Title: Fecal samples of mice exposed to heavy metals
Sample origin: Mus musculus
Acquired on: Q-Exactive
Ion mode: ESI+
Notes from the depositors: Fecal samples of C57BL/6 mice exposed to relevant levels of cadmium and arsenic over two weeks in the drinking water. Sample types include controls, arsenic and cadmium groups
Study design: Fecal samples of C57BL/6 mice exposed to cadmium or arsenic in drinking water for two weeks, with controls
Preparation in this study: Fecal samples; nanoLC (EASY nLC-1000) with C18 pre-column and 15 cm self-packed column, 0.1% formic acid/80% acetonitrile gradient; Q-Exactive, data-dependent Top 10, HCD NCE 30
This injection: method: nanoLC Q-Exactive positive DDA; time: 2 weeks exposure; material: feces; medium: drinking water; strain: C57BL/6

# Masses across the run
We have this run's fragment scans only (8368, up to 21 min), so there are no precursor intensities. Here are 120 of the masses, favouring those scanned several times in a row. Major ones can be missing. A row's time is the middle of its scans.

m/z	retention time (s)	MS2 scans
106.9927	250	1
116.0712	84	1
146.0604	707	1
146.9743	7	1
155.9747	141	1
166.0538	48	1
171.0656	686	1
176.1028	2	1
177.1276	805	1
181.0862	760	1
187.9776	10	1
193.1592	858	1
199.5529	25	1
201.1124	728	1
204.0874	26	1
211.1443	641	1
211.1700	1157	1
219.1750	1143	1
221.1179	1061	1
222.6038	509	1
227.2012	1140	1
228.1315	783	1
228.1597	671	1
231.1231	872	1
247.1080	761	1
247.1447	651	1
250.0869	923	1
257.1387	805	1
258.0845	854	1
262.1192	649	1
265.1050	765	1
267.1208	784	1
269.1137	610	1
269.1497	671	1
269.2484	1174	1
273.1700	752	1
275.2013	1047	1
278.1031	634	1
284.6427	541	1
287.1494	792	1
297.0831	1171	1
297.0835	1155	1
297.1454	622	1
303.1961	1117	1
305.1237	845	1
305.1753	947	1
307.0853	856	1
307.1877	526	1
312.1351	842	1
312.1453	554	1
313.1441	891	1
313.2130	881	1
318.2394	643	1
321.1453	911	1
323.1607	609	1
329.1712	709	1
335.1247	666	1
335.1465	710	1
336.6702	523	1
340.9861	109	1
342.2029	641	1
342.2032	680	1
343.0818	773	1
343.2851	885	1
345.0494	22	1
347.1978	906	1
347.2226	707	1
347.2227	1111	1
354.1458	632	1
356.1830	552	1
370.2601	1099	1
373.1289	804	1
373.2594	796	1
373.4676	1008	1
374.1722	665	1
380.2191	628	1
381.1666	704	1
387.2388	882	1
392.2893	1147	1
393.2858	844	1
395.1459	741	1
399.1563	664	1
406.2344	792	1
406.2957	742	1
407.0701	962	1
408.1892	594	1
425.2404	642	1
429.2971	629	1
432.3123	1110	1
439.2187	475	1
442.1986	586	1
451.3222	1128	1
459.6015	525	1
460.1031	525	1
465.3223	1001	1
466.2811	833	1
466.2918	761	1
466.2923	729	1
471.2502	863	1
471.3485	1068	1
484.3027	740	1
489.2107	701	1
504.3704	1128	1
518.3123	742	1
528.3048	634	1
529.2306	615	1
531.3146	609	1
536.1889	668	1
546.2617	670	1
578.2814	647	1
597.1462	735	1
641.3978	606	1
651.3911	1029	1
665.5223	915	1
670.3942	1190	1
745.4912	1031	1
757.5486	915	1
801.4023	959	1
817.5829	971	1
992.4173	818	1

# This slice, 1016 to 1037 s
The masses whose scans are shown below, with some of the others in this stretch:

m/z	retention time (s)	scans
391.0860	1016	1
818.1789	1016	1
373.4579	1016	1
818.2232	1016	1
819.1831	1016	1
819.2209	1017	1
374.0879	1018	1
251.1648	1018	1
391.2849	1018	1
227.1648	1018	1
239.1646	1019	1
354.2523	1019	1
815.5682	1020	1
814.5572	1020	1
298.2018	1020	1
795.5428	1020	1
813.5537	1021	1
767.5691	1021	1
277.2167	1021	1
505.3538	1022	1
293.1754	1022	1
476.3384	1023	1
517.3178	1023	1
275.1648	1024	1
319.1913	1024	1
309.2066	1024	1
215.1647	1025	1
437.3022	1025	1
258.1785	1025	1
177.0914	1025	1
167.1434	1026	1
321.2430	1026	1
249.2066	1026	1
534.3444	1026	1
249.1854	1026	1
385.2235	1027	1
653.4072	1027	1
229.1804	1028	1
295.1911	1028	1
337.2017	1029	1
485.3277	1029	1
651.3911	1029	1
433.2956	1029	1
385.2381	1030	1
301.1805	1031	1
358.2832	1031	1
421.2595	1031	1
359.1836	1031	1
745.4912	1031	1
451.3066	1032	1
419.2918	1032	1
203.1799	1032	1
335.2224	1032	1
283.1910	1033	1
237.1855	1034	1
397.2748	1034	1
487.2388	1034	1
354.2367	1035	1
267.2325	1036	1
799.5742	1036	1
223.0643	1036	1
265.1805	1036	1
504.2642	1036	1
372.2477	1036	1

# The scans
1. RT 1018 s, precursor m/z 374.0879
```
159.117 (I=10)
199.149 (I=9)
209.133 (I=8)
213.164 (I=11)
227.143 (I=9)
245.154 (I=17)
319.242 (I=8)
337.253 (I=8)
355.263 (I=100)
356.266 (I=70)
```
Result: Fragments with one fitting formula: 159.117 C12H15+. No confident formula. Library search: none.

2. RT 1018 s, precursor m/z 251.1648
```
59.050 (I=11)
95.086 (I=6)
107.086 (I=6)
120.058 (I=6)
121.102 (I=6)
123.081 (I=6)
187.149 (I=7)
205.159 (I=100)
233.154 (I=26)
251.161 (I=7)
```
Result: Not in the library, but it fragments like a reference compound (CC(C(=O)O)=C1CCC2(C)CCC(O)C(C)C2C1=O) offset by -15.9949 = -O. Ion C15H23O3+, neutral C15H22O3. Treat the relationship as a lead only.
Fragment ions:
- 233.154 C15H21O2+ (loss of H2O)
- 205.159 C14H21O+ (loss of CH2O2)
- 187.149 C14H19+ (loss of CH2O2 + H2O)
- 123.081 C8H11O+ (loss of C7H12O2)
- 121.102 C9H13+ (loss of C6H10O3)
- 107.086 C8H11+ (loss of C7H12O3)
- 95.086 C7H11+ (loss of C8H12O3)

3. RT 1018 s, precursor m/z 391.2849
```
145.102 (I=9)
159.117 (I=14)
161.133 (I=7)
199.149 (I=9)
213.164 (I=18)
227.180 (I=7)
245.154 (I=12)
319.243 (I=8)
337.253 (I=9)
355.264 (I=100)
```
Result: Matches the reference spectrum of cholic acid. Formula C24H40O5, ion [M+H-H2O]+, structure CC(CCC(=O)O)C1CCC2C3C(O)CC4CC(O)CCC4(C)C3CC(O)C12C. The spectrum does not separate it from 1,3,12-Trihydroxycholan-24-oic acid (CC(CCC(=O)O)C1CCC2C3CCC4CC(O)CC(O)C4(C)C3CC(O)C12C). (Steroids and steroid derivatives).
Fragment ions:
- 355.264 C24H35O2+ (loss of 2 H2O)
- 337.253 C24H33O+ (loss of 3 H2O)
- 319.243 C24H31+
- 245.154 C16H21O2+ (loss of C8H18O2)
- 213.164 C16H21+ (loss of C8H18O4)
- 199.149 C15H19+ (loss of C9H20O4)
- 161.133 C12H17+
- 159.117 C12H15+
- 145.102 C11H13+

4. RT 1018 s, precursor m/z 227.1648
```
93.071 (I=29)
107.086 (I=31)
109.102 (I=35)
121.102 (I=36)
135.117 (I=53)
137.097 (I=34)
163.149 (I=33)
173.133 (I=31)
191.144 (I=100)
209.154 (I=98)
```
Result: Composition C13H23O3+; not identified further. Confidence 1.00.
Fragment ions:
- 209.154 C13H21O2+ (loss of H2O)
- 191.144 C13H19O+ (loss of 2 H2O)
- 173.133 C13H17+ (loss of 3 H2O)
- 163.149 C12H19+ (loss of CH2O2 + H2O)
- 137.097 C9H13O+ (loss of C4H10O2)
- 135.117 C10H15+ (loss of C3H8O3)
- 121.102 C9H13+ (loss of C4H10O3)
- 109.102 C8H13+ (loss of C5H10O3)
- 107.086 C8H11+ (loss of C5H12O3)
- 93.071 C7H9+ (loss of C6H14O3)

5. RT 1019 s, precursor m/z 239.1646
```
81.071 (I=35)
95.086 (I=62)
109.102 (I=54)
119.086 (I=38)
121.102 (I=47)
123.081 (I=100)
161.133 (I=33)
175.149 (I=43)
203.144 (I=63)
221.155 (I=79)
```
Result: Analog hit: 5-hydroxyculmorin | CC1(C)C(O)CCC2(C)C3C(O)CC2(C)C(O)C31 | [M+H-H2O]+ | delta +1.9793 | +O -CH2. Ion formula C14H23O3+. The scaffold is a hypothesis.
Fragment ions:
- 221.155 C14H21O2+ (loss of H2O)
- 203.144 C14H19O+ (loss of 2 H2O)
- 175.149 C13H19+ (loss of CH2O2 + H2O)
- 161.133 C12H17+ (loss of C2H6O3)
- 123.081 C8H11O+ (loss of C6H12O2)
- 121.102 C9H13+ (loss of C5H10O3)
- 119.086 C9H11+ (loss of C5H12O3)
- 109.102 C8H13+ (loss of C6H10O3)
- 95.086 C7H11+ (loss of C7H12O3)
- 81.071 C6H9+ (loss of C8H14O3)

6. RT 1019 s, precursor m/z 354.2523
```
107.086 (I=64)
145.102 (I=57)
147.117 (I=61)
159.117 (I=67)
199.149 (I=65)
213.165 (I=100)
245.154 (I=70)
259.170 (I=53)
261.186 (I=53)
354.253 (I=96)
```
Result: Fragments with one fitting formula: 159.117 C12H15+, 147.117 C11H15+, 145.102 C11H13+, 107.086 C8H11+. No confident formula. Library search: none.

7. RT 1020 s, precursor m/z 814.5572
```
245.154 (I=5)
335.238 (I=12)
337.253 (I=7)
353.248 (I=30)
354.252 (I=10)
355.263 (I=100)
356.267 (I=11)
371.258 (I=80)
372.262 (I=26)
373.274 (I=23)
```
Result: Best ion formula, uncertain: C48H77O10+. The selected precursor is its M+1 isotope peak.

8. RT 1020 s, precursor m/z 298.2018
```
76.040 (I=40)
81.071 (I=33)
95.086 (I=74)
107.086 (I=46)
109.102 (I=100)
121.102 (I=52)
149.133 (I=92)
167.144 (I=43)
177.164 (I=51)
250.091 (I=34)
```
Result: Composition C16H28NO4+; not identified further. Confidence 1.00. Likely class: Carboxylic acids and derivatives.
Fragment ions:
- 177.164 C13H21+ (loss of C3H7NO4)
- 167.144 C11H19O+ (loss of C5H9NO3)
- 149.133 C11H17+ (loss of C5H11NO4)
- 121.102 C9H13+ (loss of C7H15NO4)
- 109.102 C8H13+ (loss of C8H15NO4)
- 107.086 C8H11+ (loss of C8H17NO4)
- 95.086 C7H11+
- 81.071 C6H9+
- 76.040 C2H6NO2+

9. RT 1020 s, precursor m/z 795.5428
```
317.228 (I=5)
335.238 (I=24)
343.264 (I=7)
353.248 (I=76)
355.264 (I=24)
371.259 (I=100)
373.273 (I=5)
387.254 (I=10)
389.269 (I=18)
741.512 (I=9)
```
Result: Best ion formula, uncertain: C48H75O9+. This ion alone may not settle the call. Confidence 0.60.
Fragment ions:
- 741.512 C48H69O6+ (loss of 3 H2O)
- 389.269 C24H37O4+
- 387.254 C24H35O4+
- 371.259 C24H35O3+
- 355.264 C24H35O2+
- 353.248 C24H33O2+
- 343.264 C23H35O2+
- 335.238 C24H31O+
- 317.228 C24H29+

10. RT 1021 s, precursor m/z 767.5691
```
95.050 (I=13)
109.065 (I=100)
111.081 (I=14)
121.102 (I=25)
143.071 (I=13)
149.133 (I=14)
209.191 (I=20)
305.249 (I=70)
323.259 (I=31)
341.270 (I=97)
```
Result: Fragments with one fitting formula: 149.133 C11H17+, 121.102 C9H13+, 111.081 C7H11O+, 109.065 C7H9O+, 95.050 C6H7O+. No confident formula. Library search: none.

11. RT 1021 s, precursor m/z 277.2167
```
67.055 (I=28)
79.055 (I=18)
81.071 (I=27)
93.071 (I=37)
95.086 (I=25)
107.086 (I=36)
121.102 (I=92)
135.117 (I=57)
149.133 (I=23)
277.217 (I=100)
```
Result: Composition C18H29O2+; not identified further. Confidence 1.00. Likely class: Fatty Acyls.
Fragment ions:
- 277.217 C18H29O2+ precursor
- 149.133 C11H17+ (loss of C7H12O2)
- 135.117 C10H15+ (loss of C8H14O2)
- 121.102 C9H13+ (loss of C9H16O2)
- 107.086 C8H11+ (loss of C10H18O2)
- 95.086 C7H11+ (loss of C11H18O2)
- 93.071 C7H9+ (loss of C11H20O2)
- 81.071 C6H9+ (loss of C12H20O2)
- 79.055 C6H7+ (loss of C12H22O2)
- 67.055 C5H7+

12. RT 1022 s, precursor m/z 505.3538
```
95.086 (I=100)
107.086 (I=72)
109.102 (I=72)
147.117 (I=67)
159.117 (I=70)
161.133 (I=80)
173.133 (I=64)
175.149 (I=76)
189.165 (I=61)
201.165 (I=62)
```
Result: Likely formula C30H48O6 ([M+H]+, ion C30H49O6+). Confidence 0.97.
Chance of each structure for C30H48O6 [M+H]+:
- Myrianthic acid, CC1CCC2(C(=O)O)CCC3(C)C(=CCC4C5(C)CC(O)C(O)C(C)(CO)C5CCC43C)C2C1(C)O, p=7%
- CC1(C)CCC23C(=O)OC4(CCC5C6(C)CC(O)C(O)C(C)(CO)C6CCC5(C)C4(C)CC2O)C3C1, p=5%
- not listed, p=88%
Fragment ions:
- 201.165 C15H21+
- 189.165 C14H21+
- 175.149 C13H19+
- 173.133 C13H17+
- 161.133 C12H17+
- 159.117 C12H15+
- 147.117 C11H15+
- 109.102 C8H13+
- 107.086 C8H11+
- 95.086 C7H11+

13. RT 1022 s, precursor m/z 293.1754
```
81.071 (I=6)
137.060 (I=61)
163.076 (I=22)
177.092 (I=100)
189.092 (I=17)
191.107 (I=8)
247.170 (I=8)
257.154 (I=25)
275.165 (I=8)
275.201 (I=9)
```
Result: Likely formula C17H24O4 ([M+H]+, ion C17H25O4+). Confidence 0.95.
Chance of each structure for C17H24O4 [M+H]+:
- Cc1cc(O)cc2c1OC(C)(CCCC(C)C(=O)O)CC2, p=22%
- Cc1cc(O)cc2c1OC(C)(CCC=C(CO)CO)CC2, p=9%
- not listed, p=69%
Fragment ions:
- 275.165 C17H23O3+ (loss of H2O)
- 257.154 C17H21O2+ (loss of 2 H2O)
- 247.170 C16H23O2+ (loss of CH2O2)
- 191.107 C12H15O2+ (loss of C5H10O2)
- 189.092 C12H13O2+ (loss of C5H12O2)
- 177.092 C11H13O2+ (loss of C6H12O2)
- 163.076 C10H11O2+ (loss of C7H14O2)
- 137.060 C8H9O2+ (loss of C9H16O2)
- 81.071 C6H9+

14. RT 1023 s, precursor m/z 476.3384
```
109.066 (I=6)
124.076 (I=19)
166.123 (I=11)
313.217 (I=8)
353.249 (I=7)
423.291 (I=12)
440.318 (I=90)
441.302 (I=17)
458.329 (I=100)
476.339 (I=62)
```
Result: Composition C28H46NO5+; not identified further. Confidence 0.98.
Fragment ions:
- 476.339 C28H46NO5+ precursor
- 458.329 C28H44NO4+ (loss of H2O)
- 441.302 C28H41O4+ (loss of H2O + NH3)
- 440.318 C28H42NO3+ (loss of 2 H2O)
- 423.291 C28H39O3+ (loss of 2 H2O + NH3)
- 313.217 C21H29O2+ (loss of C7H17NO3)
- 166.123 C10H16NO+
- 124.076 C7H10NO+
- 109.066 C7H9O+

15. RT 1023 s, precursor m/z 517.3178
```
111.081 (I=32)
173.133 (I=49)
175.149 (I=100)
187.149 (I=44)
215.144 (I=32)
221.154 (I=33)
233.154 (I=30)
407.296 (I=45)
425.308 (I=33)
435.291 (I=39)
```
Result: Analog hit: ilexgeninA | CC1CCC2(C(=O)O)CCC3(C)C(=CCC4C5(C)CCC(O)C(C)(C(=O)O)C5CCC43C)C2C1(C)O | [M+H]+ | delta +13.9793 | +O -H2. That gives C30H44O7 ([M+H]+). The formula is firmer than the structure.
Fragment ions:
- 435.291 C29H39O3+
- 407.296 C28H39O2+ (loss of C2H6O5)
- 233.154 C15H21O2+
- 221.154 C14H21O2+
- 215.144 C15H19O+
- 187.149 C14H19+
- 175.149 C13H19+
- 173.133 C13H17+

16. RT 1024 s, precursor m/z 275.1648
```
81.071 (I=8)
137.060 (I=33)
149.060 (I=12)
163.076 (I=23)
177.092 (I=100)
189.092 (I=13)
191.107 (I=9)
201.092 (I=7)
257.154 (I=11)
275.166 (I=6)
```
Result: Comes out with scan 13, and together they fit one molecule, C17H24O4, as [M+H]+ there and [M+H-H2O]+ here. The ion is then C17H23O3+.
Fragment ions:
- 275.166 C17H23O3+ precursor
- 257.154 C17H21O2+ (loss of H2O)
- 201.092 C13H13O2+ (loss of C4H10O)
- 191.107 C12H15O2+ (loss of C5H8O)
- 189.092 C12H13O2+ (loss of C5H10O)
- 177.092 C11H13O2+ (loss of C6H10O)
- 163.076 C10H11O2+ (loss of C7H12O)
- 149.060 C9H9O2+ (loss of C8H14O)
- 137.060 C8H9O2+ (loss of C9H14O)
- 81.071 C6H9+ (loss of C11H14O3)

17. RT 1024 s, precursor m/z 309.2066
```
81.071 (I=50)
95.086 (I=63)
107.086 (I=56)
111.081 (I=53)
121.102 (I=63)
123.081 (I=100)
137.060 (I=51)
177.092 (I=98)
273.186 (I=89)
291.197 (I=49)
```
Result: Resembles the [M+H-2H2O]+ spectrum of FA 18:2;O3 (m/z 293.2111); the precursor differs by +O. Ion formula C18H29O4+. The link is tentative.
Fragment ions:
- 291.197 C18H27O3+ (loss of H2O)
- 273.186 C18H25O2+ (loss of 2 H2O)
- 137.060 C8H9O2+ (loss of C10H20O2)
- 123.081 C8H11O+ (loss of C10H18O3)
- 121.102 C9H13+ (loss of C9H16O4)
- 111.081 C7H11O+ (loss of C11H18O3)
- 107.086 C8H11+
- 95.086 C7H11+
- 81.071 C6H9+

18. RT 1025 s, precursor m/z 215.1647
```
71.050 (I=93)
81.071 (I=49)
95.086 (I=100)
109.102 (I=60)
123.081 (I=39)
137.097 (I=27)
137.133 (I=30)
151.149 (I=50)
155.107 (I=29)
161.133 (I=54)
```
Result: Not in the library, but it fragments like 3-Hydroxydecanoic acid (CCCCCCCC(O)CC(=O)O) offset by +26.0157 = +C2H2. Ion C12H23O3+, neutral C12H22O3. The link is tentative.
Fragment ions:
- 161.133 C12H17+ (loss of 3 H2O)
- 137.133 C10H17+ (loss of C2H6O3)
- 137.097 C9H13O+
- 109.102 C8H13+ (loss of C4H10O3)
- 95.086 C7H11+ (loss of C5H12O3)
- 81.071 C6H9+ (loss of C6H14O3)
- 71.050 C4H7O+ (loss of C8H16O2)

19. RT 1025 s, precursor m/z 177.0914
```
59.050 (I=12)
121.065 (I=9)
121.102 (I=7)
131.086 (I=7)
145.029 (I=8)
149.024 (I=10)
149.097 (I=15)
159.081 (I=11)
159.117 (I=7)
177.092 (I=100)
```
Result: Composition C11H13O2+; not identified further. Confidence 0.99.
Fragment ions:
- 177.092 C11H13O2+ precursor
- 159.081 C11H11O+ (loss of H2O)
- 149.097 C10H13O+ (loss of CO)
- 131.086 C10H11+ (loss of CH2O2)
- 121.102 C9H13+ (loss of C2O2)
- 121.065 C8H9O+ (loss of C3H4O)
- 59.050 C3H7O+ (loss of C8H6O)

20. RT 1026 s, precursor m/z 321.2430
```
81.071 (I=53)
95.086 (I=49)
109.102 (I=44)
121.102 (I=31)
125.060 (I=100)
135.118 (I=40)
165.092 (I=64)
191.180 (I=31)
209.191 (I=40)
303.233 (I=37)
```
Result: Likely formula C20H32O3 ([M+H]+, ion C20H33O3+). Confidence 0.80.
Fragment ions:
- 303.233 C20H31O2+ (loss of H2O)
- 209.191 C14H25O+ (loss of C6H8O2)
- 191.180 C14H23+ (loss of C6H10O3)
- 165.092 C10H13O2+ (loss of C10H20O)
- 135.118 C10H15+ (loss of C10H18O3)
- 125.060 C7H9O2+ (loss of C13H24O)
- 121.102 C9H13+
- 109.102 C8H13+
- 95.086 C7H11+
- 81.071 C6H9+

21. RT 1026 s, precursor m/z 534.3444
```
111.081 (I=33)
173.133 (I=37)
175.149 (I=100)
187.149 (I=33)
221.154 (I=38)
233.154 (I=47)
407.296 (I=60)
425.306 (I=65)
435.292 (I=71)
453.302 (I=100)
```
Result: Comes out with scan 15, and together they fit one molecule, C30H44O7, as [M+H]+ there and [M+NH4]+ here. So this ion is probably C30H48NO7+.
Fragment ions:
- 453.302 C29H41O4+
- 435.292 C29H39O3+
- 425.306 C28H41O3+ (loss of C2H7NO4)
- 407.296 C28H39O2+
- 233.154 C15H21O2+
- 221.154 C14H21O2+
- 187.149 C14H19+
- 175.149 C13H19+
- 173.133 C13H17+
- 111.081 C7H11O+

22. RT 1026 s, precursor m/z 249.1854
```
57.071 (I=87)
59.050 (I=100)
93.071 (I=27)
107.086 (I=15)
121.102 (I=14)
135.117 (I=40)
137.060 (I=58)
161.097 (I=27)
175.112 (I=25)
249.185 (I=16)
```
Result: Composition C16H25O2+; not identified further. Confidence 0.99.
Fragment ions:
- 249.185 C16H25O2+ precursor
- 175.112 C12H15O+ (loss of C4H10O)
- 161.097 C11H13O+ (loss of C5H12O)
- 137.060 C8H9O2+ (loss of C8H16)
- 135.117 C10H15+ (loss of C6H10O2)
- 121.102 C9H13+ (loss of C7H12O2)
- 107.086 C8H11+ (loss of C8H14O2)
- 93.071 C7H9+ (loss of C9H16O2)
- 59.050 C3H7O+ (loss of C13H18O)
- 57.071 C4H9+ (loss of C12H16O2)

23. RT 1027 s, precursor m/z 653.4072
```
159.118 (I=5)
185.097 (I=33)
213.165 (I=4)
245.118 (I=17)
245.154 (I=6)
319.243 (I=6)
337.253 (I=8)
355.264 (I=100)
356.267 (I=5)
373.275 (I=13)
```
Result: Best ion formula, uncertain: C39H57O8+. Confidence 0.59.
Fragment ions:
- 373.275 C24H37O3+
- 355.264 C24H35O2+
- 337.253 C24H33O+
- 319.243 C24H31+
- 245.154 C16H21O2+
- 245.118 C15H17O3+
- 213.165 C16H21+
- 185.097 C13H13O+
- 159.118 C12H15+

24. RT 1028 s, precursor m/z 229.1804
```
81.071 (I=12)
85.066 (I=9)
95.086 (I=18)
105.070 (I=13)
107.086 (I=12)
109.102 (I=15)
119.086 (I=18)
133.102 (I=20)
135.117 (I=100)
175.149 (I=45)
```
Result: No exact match. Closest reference: 12-Hydroxy lauric acid, O=C(O)CCCCCCCCCCCO ([M+H]+ 217.1798), shifted by +12.0000 (+C). So [M+H]+ of C13H24O3. Treat the relationship as a lead only.
Fragment ions:
- 175.149 C13H19+ (loss of 3 H2O)
- 135.117 C10H15+
- 133.102 C10H13+
- 119.086 C9H11+
- 109.102 C8H13+ (loss of C5H12O3)
- 107.086 C8H11+
- 105.070 C8H9+
- 95.086 C7H11+ (loss of C6H14O3)
- 85.066 C5H9O+ (loss of C8H16O2)
- 81.071 C6H9+ (loss of C7H16O3)

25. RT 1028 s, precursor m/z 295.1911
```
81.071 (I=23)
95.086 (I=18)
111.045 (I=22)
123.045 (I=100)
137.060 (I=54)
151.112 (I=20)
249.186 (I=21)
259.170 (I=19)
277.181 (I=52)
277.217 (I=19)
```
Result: Likely formula C17H26O4 ([M+H]+, ion C17H27O4+). Confidence 0.87.
Chance of each structure for C17H26O4 [M+H]+:
- O=C(O)CCCCCCCCCCc1cc(O)cc(O)c1 (in silico), p=17%
- 11-(3,4-dihydroxyphenyl)undecanoic acid, O=C(O)CCCCCCCCCCc1ccc(O)c(O)c1, p=8%
- not listed, p=75%
Fragment ions:
- 277.181 C17H25O3+ (loss of H2O)
- 259.170 C17H23O2+ (loss of 2 H2O)
- 249.186 C16H25O2+ (loss of CH2O2)
- 151.112 C10H15O+ (loss of C7H12O3)
- 137.060 C8H9O2+ (loss of C9H18O2)
- 123.045 C7H7O2+ (loss of C10H20O2)
- 111.045 C6H7O2+ (loss of C11H20O2)
- 95.086 C7H11+
- 81.071 C6H9+

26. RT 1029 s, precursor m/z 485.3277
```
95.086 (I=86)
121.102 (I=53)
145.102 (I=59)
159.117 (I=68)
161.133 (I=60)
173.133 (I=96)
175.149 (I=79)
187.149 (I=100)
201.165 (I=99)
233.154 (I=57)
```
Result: Level 3: related to the [M+H-H2O]+ ion of Asiatic Acid, CC1CCC2(C(=O)O)CCC3(C)C(=CCC4C5(C)CC(O)C(O)C(C)(CO)C5CCC43C)C2C1C, with +O -H2 (+13.9793 Da). That gives C30H45O5+. Reads as CH2 oxidized to a carbonyl. Treat the relationship as a lead only.
Fragment ions:
- 233.154 C15H21O2+
- 201.165 C15H21+
- 187.149 C14H19+
- 175.149 C13H19+
- 173.133 C13H17+
- 161.133 C12H17+
- 159.117 C12H15+
- 145.102 C11H13+
- 121.102 C9H13+
- 95.086 C7H11+

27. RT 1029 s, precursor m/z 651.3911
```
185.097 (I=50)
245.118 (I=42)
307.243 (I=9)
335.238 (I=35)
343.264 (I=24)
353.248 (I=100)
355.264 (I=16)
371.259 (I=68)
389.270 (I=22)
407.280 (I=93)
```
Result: Best ion formula, uncertain: C39H55O8+. Confidence 0.63.
Fragment ions:
- 407.280 C24H39O5+
- 389.270 C24H37O4+
- 371.259 C24H35O3+
- 355.264 C24H35O2+
- 353.248 C24H33O2+
- 343.264 C23H35O2+
- 335.238 C24H31O+
- 307.243 C23H31+
- 245.118 C15H17O3+
- 185.097 C13H13O+

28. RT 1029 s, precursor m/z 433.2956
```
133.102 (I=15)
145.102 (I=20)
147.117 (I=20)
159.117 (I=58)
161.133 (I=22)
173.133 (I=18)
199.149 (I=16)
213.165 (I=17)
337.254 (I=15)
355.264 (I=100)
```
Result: Composition C26H41O5+; not identified further. Confidence 0.99. Likely class: Steroids and steroid derivatives.
Fragment ions:
- 355.264 C24H35O2+ (loss of C2H6O3)
- 337.254 C24H33O+
- 213.165 C16H21+
- 199.149 C15H19+
- 173.133 C13H17+
- 161.133 C12H17+
- 159.117 C12H15+
- 147.117 C11H15+
- 145.102 C11H13+
- 133.102 C10H13+

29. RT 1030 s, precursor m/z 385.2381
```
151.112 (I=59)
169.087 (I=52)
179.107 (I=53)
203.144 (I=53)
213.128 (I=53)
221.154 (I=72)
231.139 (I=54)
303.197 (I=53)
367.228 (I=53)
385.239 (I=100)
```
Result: Composition C24H33O4+; not identified further. Confidence 1.00.
Fragment ions:
- 385.239 C24H33O4+ precursor
- 367.228 C24H31O3+ (loss of H2O)
- 303.197 C19H27O3+ (loss of C5H6O)
- 231.139 C15H19O2+ (loss of C9H14O2)
- 221.154 C14H21O2+ (loss of C10H12O2)
- 213.128 C15H17O+ (loss of C9H16O3)
- 203.144 C14H19O+ (loss of C10H14O3)
- 179.107 C11H15O2+
- 169.087 C9H13O3+
- 151.112 C10H15O+

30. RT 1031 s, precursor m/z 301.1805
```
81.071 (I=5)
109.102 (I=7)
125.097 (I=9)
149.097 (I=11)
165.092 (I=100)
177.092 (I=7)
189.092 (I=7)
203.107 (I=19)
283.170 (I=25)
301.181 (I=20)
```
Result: Composition C19H25O3+; not identified further. Confidence 0.96.
Fragment ions:
- 301.181 C19H25O3+ precursor
- 283.170 C19H23O2+ (loss of H2O)
- 203.107 C13H15O2+ (loss of C6H10O)
- 189.092 C12H13O2+ (loss of C7H12O)
- 177.092 C11H13O2+ (loss of C8H12O)
- 165.092 C10H13O2+ (loss of C9H12O)
- 149.097 C10H13O+ (loss of C9H12O2)
- 125.097 C8H13O+ (loss of C11H12O2)
- 109.102 C8H13+ (loss of C11H12O3)
- 81.071 C6H9+

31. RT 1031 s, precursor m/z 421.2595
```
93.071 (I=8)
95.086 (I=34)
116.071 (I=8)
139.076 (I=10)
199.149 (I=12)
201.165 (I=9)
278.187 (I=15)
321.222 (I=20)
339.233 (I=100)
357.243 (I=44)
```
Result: Composition C24H37O6+; not identified further. Confidence 1.00. Likely class: Steroids and steroid derivatives.
Fragment ions:
- 357.243 C23H33O3+ (loss of CH2O2 + H2O)
- 339.233 C23H31O2+
- 321.222 C23H29O+
- 201.165 C15H21+
- 199.149 C15H19+
- 139.076 C8H11O2+
- 95.086 C7H11+
- 93.071 C7H9+

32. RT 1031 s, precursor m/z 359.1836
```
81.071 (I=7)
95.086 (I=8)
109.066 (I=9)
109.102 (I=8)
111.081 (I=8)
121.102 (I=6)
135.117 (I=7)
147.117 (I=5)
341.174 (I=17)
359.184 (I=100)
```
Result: Likely formula C19H28O5 ([M+Na]+, ion C19H28NaO5+). Confidence 0.91.
Fragment ions:
- 359.184 C19H28NaO5+ precursor
- 341.174 C19H26NaO4+ (loss of H2O)
- 147.117 C11H15+
- 135.117 C10H15+
- 121.102 C9H13+
- 111.081 C7H11O+
- 109.102 C8H13+
- 109.066 C7H9O+
- 95.086 C7H11+
- 81.071 C6H9+

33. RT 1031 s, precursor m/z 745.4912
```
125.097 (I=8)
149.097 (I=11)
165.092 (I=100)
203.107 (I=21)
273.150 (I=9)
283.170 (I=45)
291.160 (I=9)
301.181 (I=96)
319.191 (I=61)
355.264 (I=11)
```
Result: Tentative formulas, best first: C43H69O10+ 0.69. The first would be C43H68O10 as [M+H]+. If C43H69O10+: assigned ions: 355.264 C24H35O2+, 319.191 C19H27O4+, 301.181 C19H25O3+, 291.160 C17H23O4+, 283.170 C19H23O2+, 273.150 C17H21O3+, 203.107 C13H15O2+, 165.092 C10H13O2+, 149.097 C10H13O+, 125.097 C8H13O+. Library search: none.

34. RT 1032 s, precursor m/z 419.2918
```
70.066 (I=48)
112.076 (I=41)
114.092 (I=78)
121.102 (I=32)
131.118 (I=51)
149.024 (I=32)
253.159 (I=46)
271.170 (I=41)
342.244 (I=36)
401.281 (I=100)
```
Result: Composition C24H39N2O4+; not identified further. Confidence 0.93.
Fragment ions:
- 401.281 C24H37N2O3+ (loss of H2O)
- 342.244 C22H32NO2+ (loss of C2H7NO2)
- 271.170 C18H23O2+ (loss of C6H16N2O2)
- 149.024 C8H5O3+
- 131.118 C6H15N2O+
- 121.102 C9H13+
- 114.092 C6H12NO+
- 112.076 C6H10NO+
- 70.066 C4H8N+

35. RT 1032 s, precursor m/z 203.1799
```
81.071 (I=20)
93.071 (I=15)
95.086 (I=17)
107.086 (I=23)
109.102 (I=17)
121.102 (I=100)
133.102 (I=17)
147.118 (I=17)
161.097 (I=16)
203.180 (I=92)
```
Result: Composition C15H23+; not identified further. Confidence 1.00.
Fragment ions:
- 203.180 C15H23+ precursor
- 147.118 C11H15+ (loss of C4H8)
- 133.102 C10H13+ (loss of C5H10)
- 121.102 C9H13+ (loss of C6H10)
- 109.102 C8H13+ (loss of C7H10)
- 107.086 C8H11+ (loss of C7H12)
- 95.086 C7H11+ (loss of C8H12)
- 93.071 C7H9+ (loss of C8H14)
- 81.071 C6H9+ (loss of C9H14)

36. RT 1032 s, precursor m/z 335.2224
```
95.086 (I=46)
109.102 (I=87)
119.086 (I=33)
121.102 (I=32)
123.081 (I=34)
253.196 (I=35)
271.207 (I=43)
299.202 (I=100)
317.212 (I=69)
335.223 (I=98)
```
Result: Composition C20H31O4+; not identified further. Confidence 1.00.
Chance of each structure:
- trochelioid B, CC1=CCCC(C)(O)C(O)CCC(C)=CC2OC(=O)C(C)=C2CC1 as [M+H]+, p=8%
- crassin, C=C1C(=O)OC2CC1C(O)CC(C)=CCCC(C)=CCCC2(C)O as [M+H]+, p=5%
- C=C1C(=O)OC2C1CC(O)C(C)(O)CCC=C(C)CCCC(C)C2O as [M+H-H2O]+, p=5%
- 12-epi-eunicin, C=C1C(=O)OC2C1CC1OC2C(C)CCCC(C)=CCCC1(C)O as [M+H]+, p=4%
- C=C1C(=O)OC2CC1C(O)CC(C)=CCCC(C)=CC(O)CC2C as [M+H]+, p=4%
- not listed, p=74%
Fragment ions:
- 335.223 C20H31O4+ precursor
- 317.212 C20H29O3+ (loss of H2O)
- 299.202 C20H27O2+ (loss of 2 H2O)
- 271.207 C19H27O+ (loss of CH2O2 + H2O)
- 253.196 C19H25+
- 123.081 C8H11O+
- 121.102 C9H13+
- 119.086 C9H11+
- 109.102 C8H13+
- 95.086 C7H11+

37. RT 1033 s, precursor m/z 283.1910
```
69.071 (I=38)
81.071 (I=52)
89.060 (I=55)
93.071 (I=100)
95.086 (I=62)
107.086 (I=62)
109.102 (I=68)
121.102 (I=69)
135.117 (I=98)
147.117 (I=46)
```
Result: Likely formula C16H26O4 ([M+H]+, ion C16H27O4+). Confidence 0.96.
Fragment ions:
- 147.117 C11H15+ (loss of C5H12O4)
- 135.117 C10H15+ (loss of C6H12O4)
- 121.102 C9H13+ (loss of C7H14O4)
- 109.102 C8H13+ (loss of C8H14O4)
- 107.086 C8H11+ (loss of C8H16O4)
- 95.086 C7H11+ (loss of C9H16O4)
- 93.071 C7H9+ (loss of C9H18O4)
- 81.071 C6H9+
- 69.071 C5H9+

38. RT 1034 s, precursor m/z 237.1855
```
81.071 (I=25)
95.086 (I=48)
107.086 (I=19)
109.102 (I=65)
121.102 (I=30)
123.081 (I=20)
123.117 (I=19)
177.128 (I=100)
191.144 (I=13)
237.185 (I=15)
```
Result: Composition C15H25O2+; not identified further. Confidence 1.00.
Fragment ions:
- 237.185 C15H25O2+ precursor
- 191.144 C13H19O+ (loss of C2H6O)
- 177.128 C12H17O+ (loss of C3H8O)
- 123.117 C9H15+ (loss of C6H10O2)
- 123.081 C8H11O+ (loss of C7H14O)
- 121.102 C9H13+ (loss of C6H12O2)
- 109.102 C8H13+ (loss of C7H12O2)
- 107.086 C8H11+ (loss of C7H14O2)
- 95.086 C7H11+ (loss of C8H14O2)
- 81.071 C6H9+ (loss of C9H16O2)

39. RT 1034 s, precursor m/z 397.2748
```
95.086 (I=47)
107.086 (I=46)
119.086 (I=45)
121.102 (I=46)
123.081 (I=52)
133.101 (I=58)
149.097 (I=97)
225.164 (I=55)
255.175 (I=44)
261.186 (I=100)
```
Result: Composition C26H37O3+; not identified further. Confidence 0.99.
Fragment ions:
- 261.186 C17H25O2+ (loss of C9H12O)
- 255.175 C18H23O+ (loss of C8H14O2)
- 225.164 C17H21+ (loss of C9H16O3)
- 149.097 C10H13O+
- 133.101 C10H13+
- 123.081 C8H11O+
- 121.102 C9H13+
- 119.086 C9H11+
- 107.086 C8H11+
- 95.086 C7H11+

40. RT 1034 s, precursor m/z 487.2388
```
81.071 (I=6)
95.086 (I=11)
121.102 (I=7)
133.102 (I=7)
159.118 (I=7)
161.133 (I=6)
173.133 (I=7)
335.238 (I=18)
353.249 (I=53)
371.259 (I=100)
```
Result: Fragments with one fitting formula: 173.133 C13H17+, 161.133 C12H17+, 159.118 C12H15+, 133.102 C10H13+, 121.102 C9H13+, 95.086 C7H11+, 81.071 C6H9+. Tentative formulas, best first: C25H35N4O4S+ 0.12. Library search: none.

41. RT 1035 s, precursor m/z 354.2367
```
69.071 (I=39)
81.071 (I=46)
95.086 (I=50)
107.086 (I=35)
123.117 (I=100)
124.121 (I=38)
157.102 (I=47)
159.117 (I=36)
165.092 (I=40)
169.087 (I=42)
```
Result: Best ion formula, uncertain: C20H33O5+. The selected precursor is its M+1 isotope peak. Confidence 0.70.

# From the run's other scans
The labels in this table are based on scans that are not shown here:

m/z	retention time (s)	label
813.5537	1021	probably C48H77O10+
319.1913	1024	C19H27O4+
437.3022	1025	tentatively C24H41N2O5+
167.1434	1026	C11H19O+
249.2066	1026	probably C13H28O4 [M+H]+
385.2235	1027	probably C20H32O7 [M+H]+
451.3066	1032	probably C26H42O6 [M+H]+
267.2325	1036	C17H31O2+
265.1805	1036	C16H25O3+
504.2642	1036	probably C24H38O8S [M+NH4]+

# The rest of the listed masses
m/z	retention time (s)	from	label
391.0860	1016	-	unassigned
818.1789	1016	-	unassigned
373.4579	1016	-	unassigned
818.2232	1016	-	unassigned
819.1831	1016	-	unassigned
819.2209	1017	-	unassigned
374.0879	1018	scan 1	unassigned
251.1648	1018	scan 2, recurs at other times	C15H23O3+ (perhaps background, or a peak's tail)
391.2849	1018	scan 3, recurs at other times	putatively cholic acid or an isomer, C24H40O5 [M+H-H2O]+ (perhaps background, or a peak's tail)
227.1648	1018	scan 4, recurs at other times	C13H23O3+ (perhaps background, or a peak's tail)
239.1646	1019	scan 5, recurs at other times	C14H23O3+ (perhaps background, or a peak's tail)
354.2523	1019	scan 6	unassigned
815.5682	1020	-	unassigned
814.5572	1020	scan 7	perhaps an isotope peak of C48H77O10+
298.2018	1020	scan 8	C16H28NO4+
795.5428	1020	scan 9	tentatively C48H75O9+
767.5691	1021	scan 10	unassigned
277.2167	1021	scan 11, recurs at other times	C18H29O2+ (perhaps background, or a peak's tail)
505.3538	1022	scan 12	probably C30H48O6 [M+H]+
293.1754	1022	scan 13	probably C17H24O4 [M+H]+
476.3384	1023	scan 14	C28H46NO5+
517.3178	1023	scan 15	probably C30H44O7 [M+H]+
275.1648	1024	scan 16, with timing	probably [M+H-H2O]+ of the molecule that gives 293.1754 (C17H24O4)
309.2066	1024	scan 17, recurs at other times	C18H29O4+ (perhaps background, or a peak's tail)
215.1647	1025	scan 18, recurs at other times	C12H23O3+ (perhaps background, or a peak's tail)
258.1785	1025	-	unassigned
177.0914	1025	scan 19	C11H13O2+
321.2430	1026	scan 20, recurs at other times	probably C20H32O3 [M+H]+ (perhaps background, or a peak's tail)
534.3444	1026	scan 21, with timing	probably [M+NH4]+ of the molecule that gives 517.3178 (C30H44O7)
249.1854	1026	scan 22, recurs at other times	C16H25O2+ (perhaps background, or a peak's tail)
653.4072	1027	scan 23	tentatively C39H57O8+
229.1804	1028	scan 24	probably C13H24O3 [M+H]+
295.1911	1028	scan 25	probably C17H26O4 [M+H]+
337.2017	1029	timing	probably [M+H]+ of the molecule that gives 359.1836 (C19H28O5)
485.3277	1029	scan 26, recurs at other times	C30H45O5+ (perhaps background, or a peak's tail)
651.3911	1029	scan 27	tentatively C39H55O8+
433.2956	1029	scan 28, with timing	probably [M+H-H2O]+ of the molecule that gives 451.3066 (C26H42O6)
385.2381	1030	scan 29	C24H33O4+
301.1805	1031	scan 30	C19H25O3+
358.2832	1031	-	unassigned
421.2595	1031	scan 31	C24H37O6+
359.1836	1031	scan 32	probably C19H28O5 [M+Na]+
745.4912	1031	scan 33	unassigned
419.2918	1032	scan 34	C24H39N2O4+
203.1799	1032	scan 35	C15H23+
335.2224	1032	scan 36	C20H31O4+
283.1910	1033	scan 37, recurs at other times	probably C16H26O4 [M+H]+ (perhaps background, or a peak's tail)
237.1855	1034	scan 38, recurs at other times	C15H25O2+ (perhaps background, or a peak's tail)
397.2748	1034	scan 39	C26H37O3+
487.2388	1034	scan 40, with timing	probably [M+H]+ of the molecule that gives 504.2642 (C24H38O8S)
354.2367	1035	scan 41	perhaps an isotope peak of C20H33O5+
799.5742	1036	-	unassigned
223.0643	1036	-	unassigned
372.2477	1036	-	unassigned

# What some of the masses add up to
- At 1022 s, 2 masses probably come from one molecule, C17H24O4: 293.1754 [M+H]+ and 275.1648 [M+H-H2O]+.
- At 1023 s, 2 masses probably come from one molecule, C30H44O7: 517.3178 [M+H]+ and 534.3444 [M+NH4]+.
- At 1031 s, 2 masses probably come from one molecule, C19H28O5: 359.1836 [M+Na]+ and 337.2017 [M+H]+.
- At 1032 s, 2 masses probably come from one molecule, C26H42O6: 451.3066 [M+H]+ and 433.2956 [M+H-H2O]+.
- At 1036 s, 2 masses probably come from one molecule, C24H38O8S: 504.2642 [M+NH4]+ and 487.2388 [M+H]+.